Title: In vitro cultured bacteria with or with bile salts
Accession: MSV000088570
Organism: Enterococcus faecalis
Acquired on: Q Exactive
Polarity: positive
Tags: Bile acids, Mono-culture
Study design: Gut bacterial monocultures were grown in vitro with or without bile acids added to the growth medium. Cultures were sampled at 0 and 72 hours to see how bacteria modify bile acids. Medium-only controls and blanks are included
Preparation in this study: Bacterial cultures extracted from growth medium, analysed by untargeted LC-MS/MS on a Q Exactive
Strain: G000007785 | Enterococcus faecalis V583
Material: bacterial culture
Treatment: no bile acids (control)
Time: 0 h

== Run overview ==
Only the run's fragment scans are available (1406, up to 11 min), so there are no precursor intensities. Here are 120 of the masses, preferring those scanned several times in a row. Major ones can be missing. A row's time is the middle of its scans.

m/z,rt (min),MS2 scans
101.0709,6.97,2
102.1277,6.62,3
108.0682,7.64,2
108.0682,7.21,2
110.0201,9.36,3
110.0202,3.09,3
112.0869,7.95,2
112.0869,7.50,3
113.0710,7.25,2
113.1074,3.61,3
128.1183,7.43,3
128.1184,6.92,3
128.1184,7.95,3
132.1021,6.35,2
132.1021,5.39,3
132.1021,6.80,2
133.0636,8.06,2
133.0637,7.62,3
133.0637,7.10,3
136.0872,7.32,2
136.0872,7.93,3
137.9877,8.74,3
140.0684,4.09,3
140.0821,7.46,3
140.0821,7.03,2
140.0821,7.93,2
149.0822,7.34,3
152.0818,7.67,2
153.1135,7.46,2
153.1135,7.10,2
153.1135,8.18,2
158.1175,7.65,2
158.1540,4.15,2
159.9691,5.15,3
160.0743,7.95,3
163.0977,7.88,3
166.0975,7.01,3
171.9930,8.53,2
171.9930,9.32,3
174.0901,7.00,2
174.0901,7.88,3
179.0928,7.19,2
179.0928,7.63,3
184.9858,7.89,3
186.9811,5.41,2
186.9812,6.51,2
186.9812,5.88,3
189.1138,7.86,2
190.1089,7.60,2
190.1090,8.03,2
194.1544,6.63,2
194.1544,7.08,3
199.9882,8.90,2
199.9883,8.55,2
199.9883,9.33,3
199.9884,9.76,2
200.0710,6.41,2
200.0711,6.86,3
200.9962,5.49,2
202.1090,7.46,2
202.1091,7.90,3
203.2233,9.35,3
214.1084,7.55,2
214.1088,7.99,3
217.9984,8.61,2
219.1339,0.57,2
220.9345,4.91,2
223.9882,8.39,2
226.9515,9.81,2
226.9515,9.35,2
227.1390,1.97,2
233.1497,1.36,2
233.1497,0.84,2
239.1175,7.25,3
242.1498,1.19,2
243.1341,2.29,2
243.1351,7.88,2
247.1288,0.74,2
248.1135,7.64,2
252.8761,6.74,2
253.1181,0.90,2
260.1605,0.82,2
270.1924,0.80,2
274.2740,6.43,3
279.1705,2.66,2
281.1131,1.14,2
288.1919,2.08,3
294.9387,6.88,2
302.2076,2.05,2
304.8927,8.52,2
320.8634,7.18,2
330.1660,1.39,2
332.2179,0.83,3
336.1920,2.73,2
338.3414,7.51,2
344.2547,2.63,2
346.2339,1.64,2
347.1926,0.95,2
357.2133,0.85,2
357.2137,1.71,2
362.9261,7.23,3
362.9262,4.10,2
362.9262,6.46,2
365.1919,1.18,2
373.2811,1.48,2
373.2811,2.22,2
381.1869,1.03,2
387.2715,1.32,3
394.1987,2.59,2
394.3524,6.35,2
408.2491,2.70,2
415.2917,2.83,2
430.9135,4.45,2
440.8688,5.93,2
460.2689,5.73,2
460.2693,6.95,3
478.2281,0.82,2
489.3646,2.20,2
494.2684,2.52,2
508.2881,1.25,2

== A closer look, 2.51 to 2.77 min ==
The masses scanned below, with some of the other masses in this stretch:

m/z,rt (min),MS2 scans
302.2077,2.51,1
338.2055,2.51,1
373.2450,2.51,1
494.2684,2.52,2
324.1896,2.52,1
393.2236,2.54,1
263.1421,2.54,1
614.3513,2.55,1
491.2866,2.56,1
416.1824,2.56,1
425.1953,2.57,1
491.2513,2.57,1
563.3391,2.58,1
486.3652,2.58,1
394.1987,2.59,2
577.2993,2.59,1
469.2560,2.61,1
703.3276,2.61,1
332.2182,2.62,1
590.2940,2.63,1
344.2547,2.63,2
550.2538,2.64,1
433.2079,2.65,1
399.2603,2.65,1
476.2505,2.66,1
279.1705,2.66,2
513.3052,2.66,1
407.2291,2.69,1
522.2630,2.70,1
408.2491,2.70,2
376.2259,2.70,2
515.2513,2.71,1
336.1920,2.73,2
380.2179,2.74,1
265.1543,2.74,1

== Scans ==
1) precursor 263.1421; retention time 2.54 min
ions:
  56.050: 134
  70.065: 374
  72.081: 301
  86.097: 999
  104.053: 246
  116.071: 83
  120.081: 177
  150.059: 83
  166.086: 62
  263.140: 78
C11H23N2O3S+; most likely C11H22N2O3S as [M+H]+. No structure assigned. (p = 0.92). Class: Carboxylic acids and derivatives.
Chance of each structure for C11H22N2O3S [M+H]+:
Leu-met, CSCCC(NC(=O)C(N)CC(C)C)C(=O)O 17%
H-Ile-Met-OH, CCC(C)C(N)C(=O)NC(CCSC)C(=O)O 7%
none of these 76%
Peaks:
56.050 C3H6N+
70.065 C4H8N+
72.081 C4H10N+
86.097 C5H12N+
104.053 C4H10NS+
116.071 C5H10NO2+
120.081 C8H10N+
150.059 C5H12NO2S+
166.086 C9H12NO2+
263.140 C11H23N2O3S+ (precursor)

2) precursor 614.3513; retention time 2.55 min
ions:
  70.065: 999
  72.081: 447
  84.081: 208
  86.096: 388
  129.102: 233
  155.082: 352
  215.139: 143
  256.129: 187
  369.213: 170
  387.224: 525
C27H48N7O9+; most likely C27H47N7O9 as [M+H]+. No structure assigned. (p = 0.78).
Peaks:
70.065 C4H8N+
72.081 C4H10N+
84.081 C5H10N+
86.096 C5H12N+
129.102 C6H13N2O+
155.082 C7H11N2O2+
215.139 C10H19N2O3+
256.129 C11H18N3O4+
387.224 C17H31N4O6+

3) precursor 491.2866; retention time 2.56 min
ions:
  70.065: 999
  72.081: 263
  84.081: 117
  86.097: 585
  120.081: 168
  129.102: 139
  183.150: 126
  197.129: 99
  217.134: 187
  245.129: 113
Composition C25H39N4O6+; not identified further. This scan alone may not settle the call. (p = 0.97).
Peaks:
70.065 C4H8N+
72.081 C4H10N+
84.081 C5H10N+
86.097 C5H12N+
120.081 C8H10N+
129.102 C6H13N2O+
183.150 C10H19N2O+
197.129 C10H17N2O2+
217.134 C13H17N2O+
245.129 C14H17N2O2+

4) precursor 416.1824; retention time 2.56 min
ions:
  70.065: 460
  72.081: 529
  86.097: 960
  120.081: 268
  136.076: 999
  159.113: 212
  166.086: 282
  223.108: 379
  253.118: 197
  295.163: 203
[M+H]+ of C21H25N3O6; a weak lead is Tyr-Ser-Phe, NC(Cc1ccc(O)cc1)C(=O)NC(CO)C(=O)NC(Cc1ccccc1)C(=O)O or something close to it. (p = 0.52).
Chance of each structure for C21H25N3O6 [M+H]+:
Tyr-Ser-Phe, NC(Cc1ccc(O)cc1)C(=O)NC(CO)C(=O)NC(Cc1ccccc1)C(=O)O 23%
Ser-Tyr-Phe, NC(CO)C(=O)NC(Cc1ccc(O)cc1)C(=O)NC(Cc1ccccc1)C(=O)O 5%
none of these 72%
Peaks:
70.065 C4H8N+
72.081 C4H10N+
86.097 C5H12N+
120.081 C8H10N+
136.076 C8H10NO+
159.113 C7H15N2O2+
166.086 C9H12NO2+
223.108 C11H15N2O3+
253.118 C12H17N2O4+

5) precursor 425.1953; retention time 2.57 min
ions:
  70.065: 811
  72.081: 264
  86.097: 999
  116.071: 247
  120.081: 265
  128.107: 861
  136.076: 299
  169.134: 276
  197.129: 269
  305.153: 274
C17H33N2O8S+; most likely C17H32N2O8S as [M+H]+. No structure assigned. (p = 0.77).
Peaks:
70.065 C4H8N+
72.081 C4H10N+
86.097 C5H12N+
116.071 C5H10NO2+
120.081 C8H10N+
128.107 C7H14NO+
136.076 C8H10NO+
169.134 C9H17N2O+
197.129 C10H17N2O2+
305.153 C13H25N2O4S+

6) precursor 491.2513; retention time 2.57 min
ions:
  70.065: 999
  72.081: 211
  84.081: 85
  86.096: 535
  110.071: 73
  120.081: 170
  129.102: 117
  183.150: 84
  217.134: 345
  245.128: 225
Best ion formula, uncertain: C24H35N4O7+. (p = 0.67).
Peaks:
70.065 C4H8N+
72.081 C4H10N+
84.081 C5H10N+
86.096 C5H12N+
110.071 C5H8N3+
120.081 C8H10N+
129.102 C6H13N2O+
183.150 C10H19N2O+
217.134 C13H17N2O+
245.128 C14H17N2O2+

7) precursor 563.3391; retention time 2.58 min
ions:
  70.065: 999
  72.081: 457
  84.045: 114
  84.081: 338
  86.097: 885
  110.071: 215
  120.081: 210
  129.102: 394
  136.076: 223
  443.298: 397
By mass alone: 136.076 C8H10NO+, 129.102 C6H13N2O+, 120.081 C8H10N+, 110.071 C5H8N3+, 86.097 C5H12N+, 84.081 C5H10N+, 84.045 C4H6NO+, 72.081 C4H10N+, 70.065 C4H8N+. Often a marker: 136.076 (tyrosine immonium), 120.081 (phenylalanine immonium), 110.071 (histidine immonium); isomers are possible. Formula candidates: C24H47N6O9+, score 0.37. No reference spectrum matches.

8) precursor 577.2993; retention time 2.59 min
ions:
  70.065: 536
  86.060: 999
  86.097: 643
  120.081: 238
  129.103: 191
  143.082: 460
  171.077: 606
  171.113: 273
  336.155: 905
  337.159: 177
Best ion formula, uncertain: C27H41N6O8+. (p = 0.56).
Peaks:
70.065 C4H8N+
86.060 C4H8NO+
86.097 C5H12N+
120.081 C8H10N+
129.103 C6H13N2O+
143.082 C6H11N2O2+
171.077 C7H11N2O3+
171.113 C8H15N2O2+
336.155 C16H22N3O5+

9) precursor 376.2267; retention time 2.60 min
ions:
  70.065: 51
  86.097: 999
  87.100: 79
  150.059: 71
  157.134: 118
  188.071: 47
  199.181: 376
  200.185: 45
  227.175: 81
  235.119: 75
[M+H]+ of C17H33N3O4S; a weak lead is Leu-Ile-Met, CCC(C)C(NC(=O)C(N)CC(C)C)C(=O)NC(CCSC)C(=O)O or something close to it. (p = 0.52).
Peaks:
70.065 C4H8N+
86.097 C5H12N+
150.059 C5H12NO2S+
157.134 C8H17N2O+
188.071 C11H10NO2+
199.181 C11H23N2O+
227.175 C12H23N2O2+

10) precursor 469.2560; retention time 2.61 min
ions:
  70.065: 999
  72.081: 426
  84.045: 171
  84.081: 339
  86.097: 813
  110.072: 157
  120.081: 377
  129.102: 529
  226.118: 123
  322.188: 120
[M+H]+ of C24H32N6O4; a weak lead is Arg-Phe-Phe, NC(N)=NCCCC(N)C(=O)NC(Cc1ccccc1)C(=O)NC(Cc1ccccc1)C(=O)O or something close to it. (p = 0.53). Class: Polypeptides.
Peaks:
70.065 C4H8N+
72.081 C4H10N+
84.045 C4H6NO+
84.081 C5H10N+
86.097 C5H12N+
110.072 C5H8N3+
120.081 C8H10N+
129.102 C6H13N2O+
226.118 C10H16N3O3+
322.188 C15H24N5O3+

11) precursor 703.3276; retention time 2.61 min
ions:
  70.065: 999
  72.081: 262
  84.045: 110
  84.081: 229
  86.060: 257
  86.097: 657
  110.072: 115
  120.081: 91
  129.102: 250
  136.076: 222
Best ion formula, uncertain: C31H48N6NaO11+. Another ion of the same compound would help confirm this. (p = 0.56).
Peaks:
70.065 C4H8N+
72.081 C4H10N+
84.045 C4H6NO+
84.081 C5H10N+
86.060 C4H8NO+
86.097 C5H12N+
110.072 C5H8N3+
120.081 C8H10N+
129.102 C6H13N2O+
136.076 C8H10NO+

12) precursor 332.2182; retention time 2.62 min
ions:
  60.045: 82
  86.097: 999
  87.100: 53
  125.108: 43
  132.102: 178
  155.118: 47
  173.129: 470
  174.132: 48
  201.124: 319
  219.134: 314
C15H30N3O5+; most likely C15H29N3O5 as [M+H]+. No structure assigned. (p = 1.00).
Chance of each structure for C15H29N3O5 [M+H]+:
Ile-Ser-Ile, CCC(C)C(N)C(=O)NC(CO)C(=O)NC(C(=O)O)C(C)CC 11%
Leu-Ser-Leu, CC(C)CC(N)C(=O)NC(CO)C(=O)NC(CC(C)C)C(=O)O 6%
Ile-Ser-Leu, CCC(C)C(N)C(=O)NC(CO)C(=O)NC(CC(C)C)C(=O)O 4%
Leu-Ser-Ile, CCC(C)C(NC(=O)C(CO)NC(=O)C(N)CC(C)C)C(=O)O 4%
none of these 75%
Peaks:
60.045 C2H6NO+
86.097 C5H12N+
125.108 C7H13N2+
132.102 C6H14NO2+
155.118 C8H15N2O+
173.129 C8H17N2O2+
201.124 C9H17N2O3+
219.134 C9H19N2O4+

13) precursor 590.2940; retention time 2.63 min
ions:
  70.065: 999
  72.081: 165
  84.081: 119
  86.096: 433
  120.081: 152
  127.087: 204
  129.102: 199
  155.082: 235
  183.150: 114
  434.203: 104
Best ion formula, uncertain: C27H40N7O8+. (p = 0.55).
Peaks:
70.065 C4H8N+
72.081 C4H10N+
84.081 C5H10N+
86.096 C5H12N+
120.081 C8H10N+
127.087 C6H11N2O+
129.102 C6H13N2O+
155.082 C7H11N2O2+
183.150 C10H19N2O+
434.203 C20H28N5O6+

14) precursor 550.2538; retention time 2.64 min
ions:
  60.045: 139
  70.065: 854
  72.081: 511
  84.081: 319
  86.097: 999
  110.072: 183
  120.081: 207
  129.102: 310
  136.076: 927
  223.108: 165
By mass alone: 136.076 C8H10NO+, 129.102 C6H13N2O+, 120.081 C8H10N+, 110.072 C5H8N3+, 86.097 C5H12N+, 84.081 C5H10N+, 72.081 C4H10N+, 70.065 C4H8N+, 60.045 C2H6NO+. Often a marker: 136.076 (tyrosine immonium), 120.081 (phenylalanine immonium), 110.072 (histidine immonium); isomers are possible. Formula: undetermined. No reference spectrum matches.

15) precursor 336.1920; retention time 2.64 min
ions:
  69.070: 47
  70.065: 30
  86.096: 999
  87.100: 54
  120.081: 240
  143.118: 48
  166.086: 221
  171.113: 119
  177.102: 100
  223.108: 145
[M+H]+ of C17H25N3O4; a weak lead is Ile-Gly-Phe, CCC(C)C(N)C(=O)NCC(=O)NC(Cc1ccccc1)C(=O)O or something close to it. (p = 0.61).
Peaks:
69.070 C5H9+
86.096 C5H12N+
120.081 C8H10N+
143.118 C7H15N2O+
166.086 C9H12NO2+
171.113 C8H15N2O2+
177.102 C10H13N2O+
223.108 C11H15N2O3+

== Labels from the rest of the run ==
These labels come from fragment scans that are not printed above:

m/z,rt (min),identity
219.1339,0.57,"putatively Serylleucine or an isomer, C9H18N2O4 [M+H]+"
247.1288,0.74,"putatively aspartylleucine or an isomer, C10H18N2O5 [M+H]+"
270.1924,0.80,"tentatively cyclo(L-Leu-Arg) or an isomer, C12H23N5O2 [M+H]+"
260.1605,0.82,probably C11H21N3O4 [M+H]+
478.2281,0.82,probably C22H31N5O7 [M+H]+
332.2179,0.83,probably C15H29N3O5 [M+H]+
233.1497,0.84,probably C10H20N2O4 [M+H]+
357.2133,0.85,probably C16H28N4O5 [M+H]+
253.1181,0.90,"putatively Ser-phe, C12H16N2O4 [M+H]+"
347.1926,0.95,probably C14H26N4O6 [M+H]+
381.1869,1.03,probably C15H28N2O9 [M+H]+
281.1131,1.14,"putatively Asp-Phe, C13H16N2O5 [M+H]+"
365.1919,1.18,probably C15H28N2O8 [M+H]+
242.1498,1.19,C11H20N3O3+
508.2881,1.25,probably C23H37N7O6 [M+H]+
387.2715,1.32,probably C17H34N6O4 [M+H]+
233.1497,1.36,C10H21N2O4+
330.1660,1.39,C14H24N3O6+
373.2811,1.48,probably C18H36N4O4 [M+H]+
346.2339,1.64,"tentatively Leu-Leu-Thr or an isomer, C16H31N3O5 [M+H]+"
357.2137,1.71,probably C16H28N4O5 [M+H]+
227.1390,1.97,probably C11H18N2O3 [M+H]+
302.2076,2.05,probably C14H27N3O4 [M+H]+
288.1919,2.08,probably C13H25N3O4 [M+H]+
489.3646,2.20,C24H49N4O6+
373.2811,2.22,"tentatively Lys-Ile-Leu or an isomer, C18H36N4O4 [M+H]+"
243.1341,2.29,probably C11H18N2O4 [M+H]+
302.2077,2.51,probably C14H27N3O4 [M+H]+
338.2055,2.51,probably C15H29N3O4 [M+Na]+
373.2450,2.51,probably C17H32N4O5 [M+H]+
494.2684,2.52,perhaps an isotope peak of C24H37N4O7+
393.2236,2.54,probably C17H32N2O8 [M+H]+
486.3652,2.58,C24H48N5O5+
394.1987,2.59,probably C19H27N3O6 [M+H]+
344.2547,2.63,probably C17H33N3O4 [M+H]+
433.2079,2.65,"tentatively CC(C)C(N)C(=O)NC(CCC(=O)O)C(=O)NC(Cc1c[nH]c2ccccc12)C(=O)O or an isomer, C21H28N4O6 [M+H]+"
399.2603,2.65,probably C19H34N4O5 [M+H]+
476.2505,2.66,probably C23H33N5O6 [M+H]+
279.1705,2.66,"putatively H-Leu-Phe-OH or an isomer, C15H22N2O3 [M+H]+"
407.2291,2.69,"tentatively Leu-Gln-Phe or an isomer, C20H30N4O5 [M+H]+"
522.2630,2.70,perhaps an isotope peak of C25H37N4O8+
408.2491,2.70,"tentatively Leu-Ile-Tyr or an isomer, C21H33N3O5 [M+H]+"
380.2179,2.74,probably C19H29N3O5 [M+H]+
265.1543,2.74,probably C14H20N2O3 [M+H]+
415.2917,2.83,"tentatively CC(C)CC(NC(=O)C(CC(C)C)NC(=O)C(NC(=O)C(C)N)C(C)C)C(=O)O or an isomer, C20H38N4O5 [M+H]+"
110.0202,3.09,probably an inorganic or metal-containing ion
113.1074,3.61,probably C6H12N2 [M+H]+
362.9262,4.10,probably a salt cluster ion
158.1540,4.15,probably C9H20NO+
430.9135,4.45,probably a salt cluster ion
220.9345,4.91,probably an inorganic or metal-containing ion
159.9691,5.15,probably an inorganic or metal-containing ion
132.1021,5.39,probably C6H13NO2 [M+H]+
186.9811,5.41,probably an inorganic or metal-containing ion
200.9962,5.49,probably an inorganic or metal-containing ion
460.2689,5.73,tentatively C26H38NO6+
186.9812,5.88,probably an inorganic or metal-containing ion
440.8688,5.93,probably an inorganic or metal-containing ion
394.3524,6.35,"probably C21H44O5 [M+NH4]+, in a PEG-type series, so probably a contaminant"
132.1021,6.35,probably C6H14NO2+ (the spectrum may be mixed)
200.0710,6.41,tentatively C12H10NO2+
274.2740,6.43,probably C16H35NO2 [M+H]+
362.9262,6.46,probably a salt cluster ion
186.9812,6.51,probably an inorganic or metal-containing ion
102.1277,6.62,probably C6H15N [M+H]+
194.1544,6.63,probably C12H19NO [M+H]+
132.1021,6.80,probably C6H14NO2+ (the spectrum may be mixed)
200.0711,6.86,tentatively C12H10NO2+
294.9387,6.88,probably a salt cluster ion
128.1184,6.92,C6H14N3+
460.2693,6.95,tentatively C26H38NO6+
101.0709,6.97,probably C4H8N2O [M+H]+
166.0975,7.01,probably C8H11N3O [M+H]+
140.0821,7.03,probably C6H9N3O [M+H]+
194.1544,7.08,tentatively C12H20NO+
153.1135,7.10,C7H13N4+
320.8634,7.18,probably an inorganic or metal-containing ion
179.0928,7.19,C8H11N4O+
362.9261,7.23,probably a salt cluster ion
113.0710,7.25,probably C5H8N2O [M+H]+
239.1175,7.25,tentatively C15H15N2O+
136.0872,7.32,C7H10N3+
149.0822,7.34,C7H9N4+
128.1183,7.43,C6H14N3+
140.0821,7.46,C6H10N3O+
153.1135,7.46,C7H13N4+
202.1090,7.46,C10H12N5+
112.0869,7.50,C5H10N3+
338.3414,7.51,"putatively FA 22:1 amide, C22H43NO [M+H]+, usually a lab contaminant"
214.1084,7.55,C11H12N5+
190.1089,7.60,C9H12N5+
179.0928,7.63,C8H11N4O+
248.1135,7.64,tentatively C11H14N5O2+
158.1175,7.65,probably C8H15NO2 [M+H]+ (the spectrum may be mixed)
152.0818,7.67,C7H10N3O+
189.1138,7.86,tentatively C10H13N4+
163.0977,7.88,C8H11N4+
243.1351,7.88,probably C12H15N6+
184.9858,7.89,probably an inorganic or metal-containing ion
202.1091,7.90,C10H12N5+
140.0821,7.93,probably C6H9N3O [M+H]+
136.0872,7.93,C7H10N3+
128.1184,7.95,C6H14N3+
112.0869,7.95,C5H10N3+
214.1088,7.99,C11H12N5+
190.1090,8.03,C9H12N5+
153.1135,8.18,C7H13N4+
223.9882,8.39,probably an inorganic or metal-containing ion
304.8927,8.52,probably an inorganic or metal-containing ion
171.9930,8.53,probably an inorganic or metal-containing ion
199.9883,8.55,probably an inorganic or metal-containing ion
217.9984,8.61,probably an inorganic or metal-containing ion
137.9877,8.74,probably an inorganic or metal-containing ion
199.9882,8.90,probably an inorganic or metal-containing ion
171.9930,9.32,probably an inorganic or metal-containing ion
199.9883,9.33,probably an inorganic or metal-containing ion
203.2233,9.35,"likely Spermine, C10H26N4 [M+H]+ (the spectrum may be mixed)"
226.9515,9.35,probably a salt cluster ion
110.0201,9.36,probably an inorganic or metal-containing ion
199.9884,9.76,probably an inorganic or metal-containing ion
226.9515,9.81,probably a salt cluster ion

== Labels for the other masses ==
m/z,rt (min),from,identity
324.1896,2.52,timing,probably [M+Na]+ of the molecule that gives 302.2077 (C14H27N3O4)
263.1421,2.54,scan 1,probably C11H22N2O3S [M+H]+
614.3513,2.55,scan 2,probably C27H47N7O9 [M+H]+
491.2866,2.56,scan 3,probably C25H39N4O6+
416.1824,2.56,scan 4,"tentatively Tyr-Ser-Phe or an isomer, C21H25N3O6 [M+H]+"
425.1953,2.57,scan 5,probably C17H32N2O8S [M+H]+
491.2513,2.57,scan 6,tentatively C24H35N4O7+
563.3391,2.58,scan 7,unknown
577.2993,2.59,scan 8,tentatively C27H41N6O8+
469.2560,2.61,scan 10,"tentatively Arg-Phe-Phe or an isomer, C24H32N6O4 [M+H]+"
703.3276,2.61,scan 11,tentatively C31H48N6NaO11+
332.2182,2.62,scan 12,probably C15H29N3O5 [M+H]+
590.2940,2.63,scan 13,tentatively C27H40N7O8+
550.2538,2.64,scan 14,unknown
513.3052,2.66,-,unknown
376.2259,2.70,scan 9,"tentatively Leu-Ile-Met or an isomer, C17H33N3O4S [M+H]+"
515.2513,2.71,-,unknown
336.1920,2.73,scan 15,"tentatively Ile-Gly-Phe or an isomer, C17H25N3O4 [M+H]+"
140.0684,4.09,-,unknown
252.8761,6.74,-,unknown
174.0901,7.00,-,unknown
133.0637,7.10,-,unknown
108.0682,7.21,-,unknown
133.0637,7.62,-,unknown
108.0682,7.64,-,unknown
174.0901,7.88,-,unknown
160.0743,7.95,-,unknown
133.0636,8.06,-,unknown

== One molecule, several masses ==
- At 2.51 min, 2 masses probably come from one molecule, C14H27N3O4: 302.2077 [M+H]+ and 324.1896 [M+Na]+.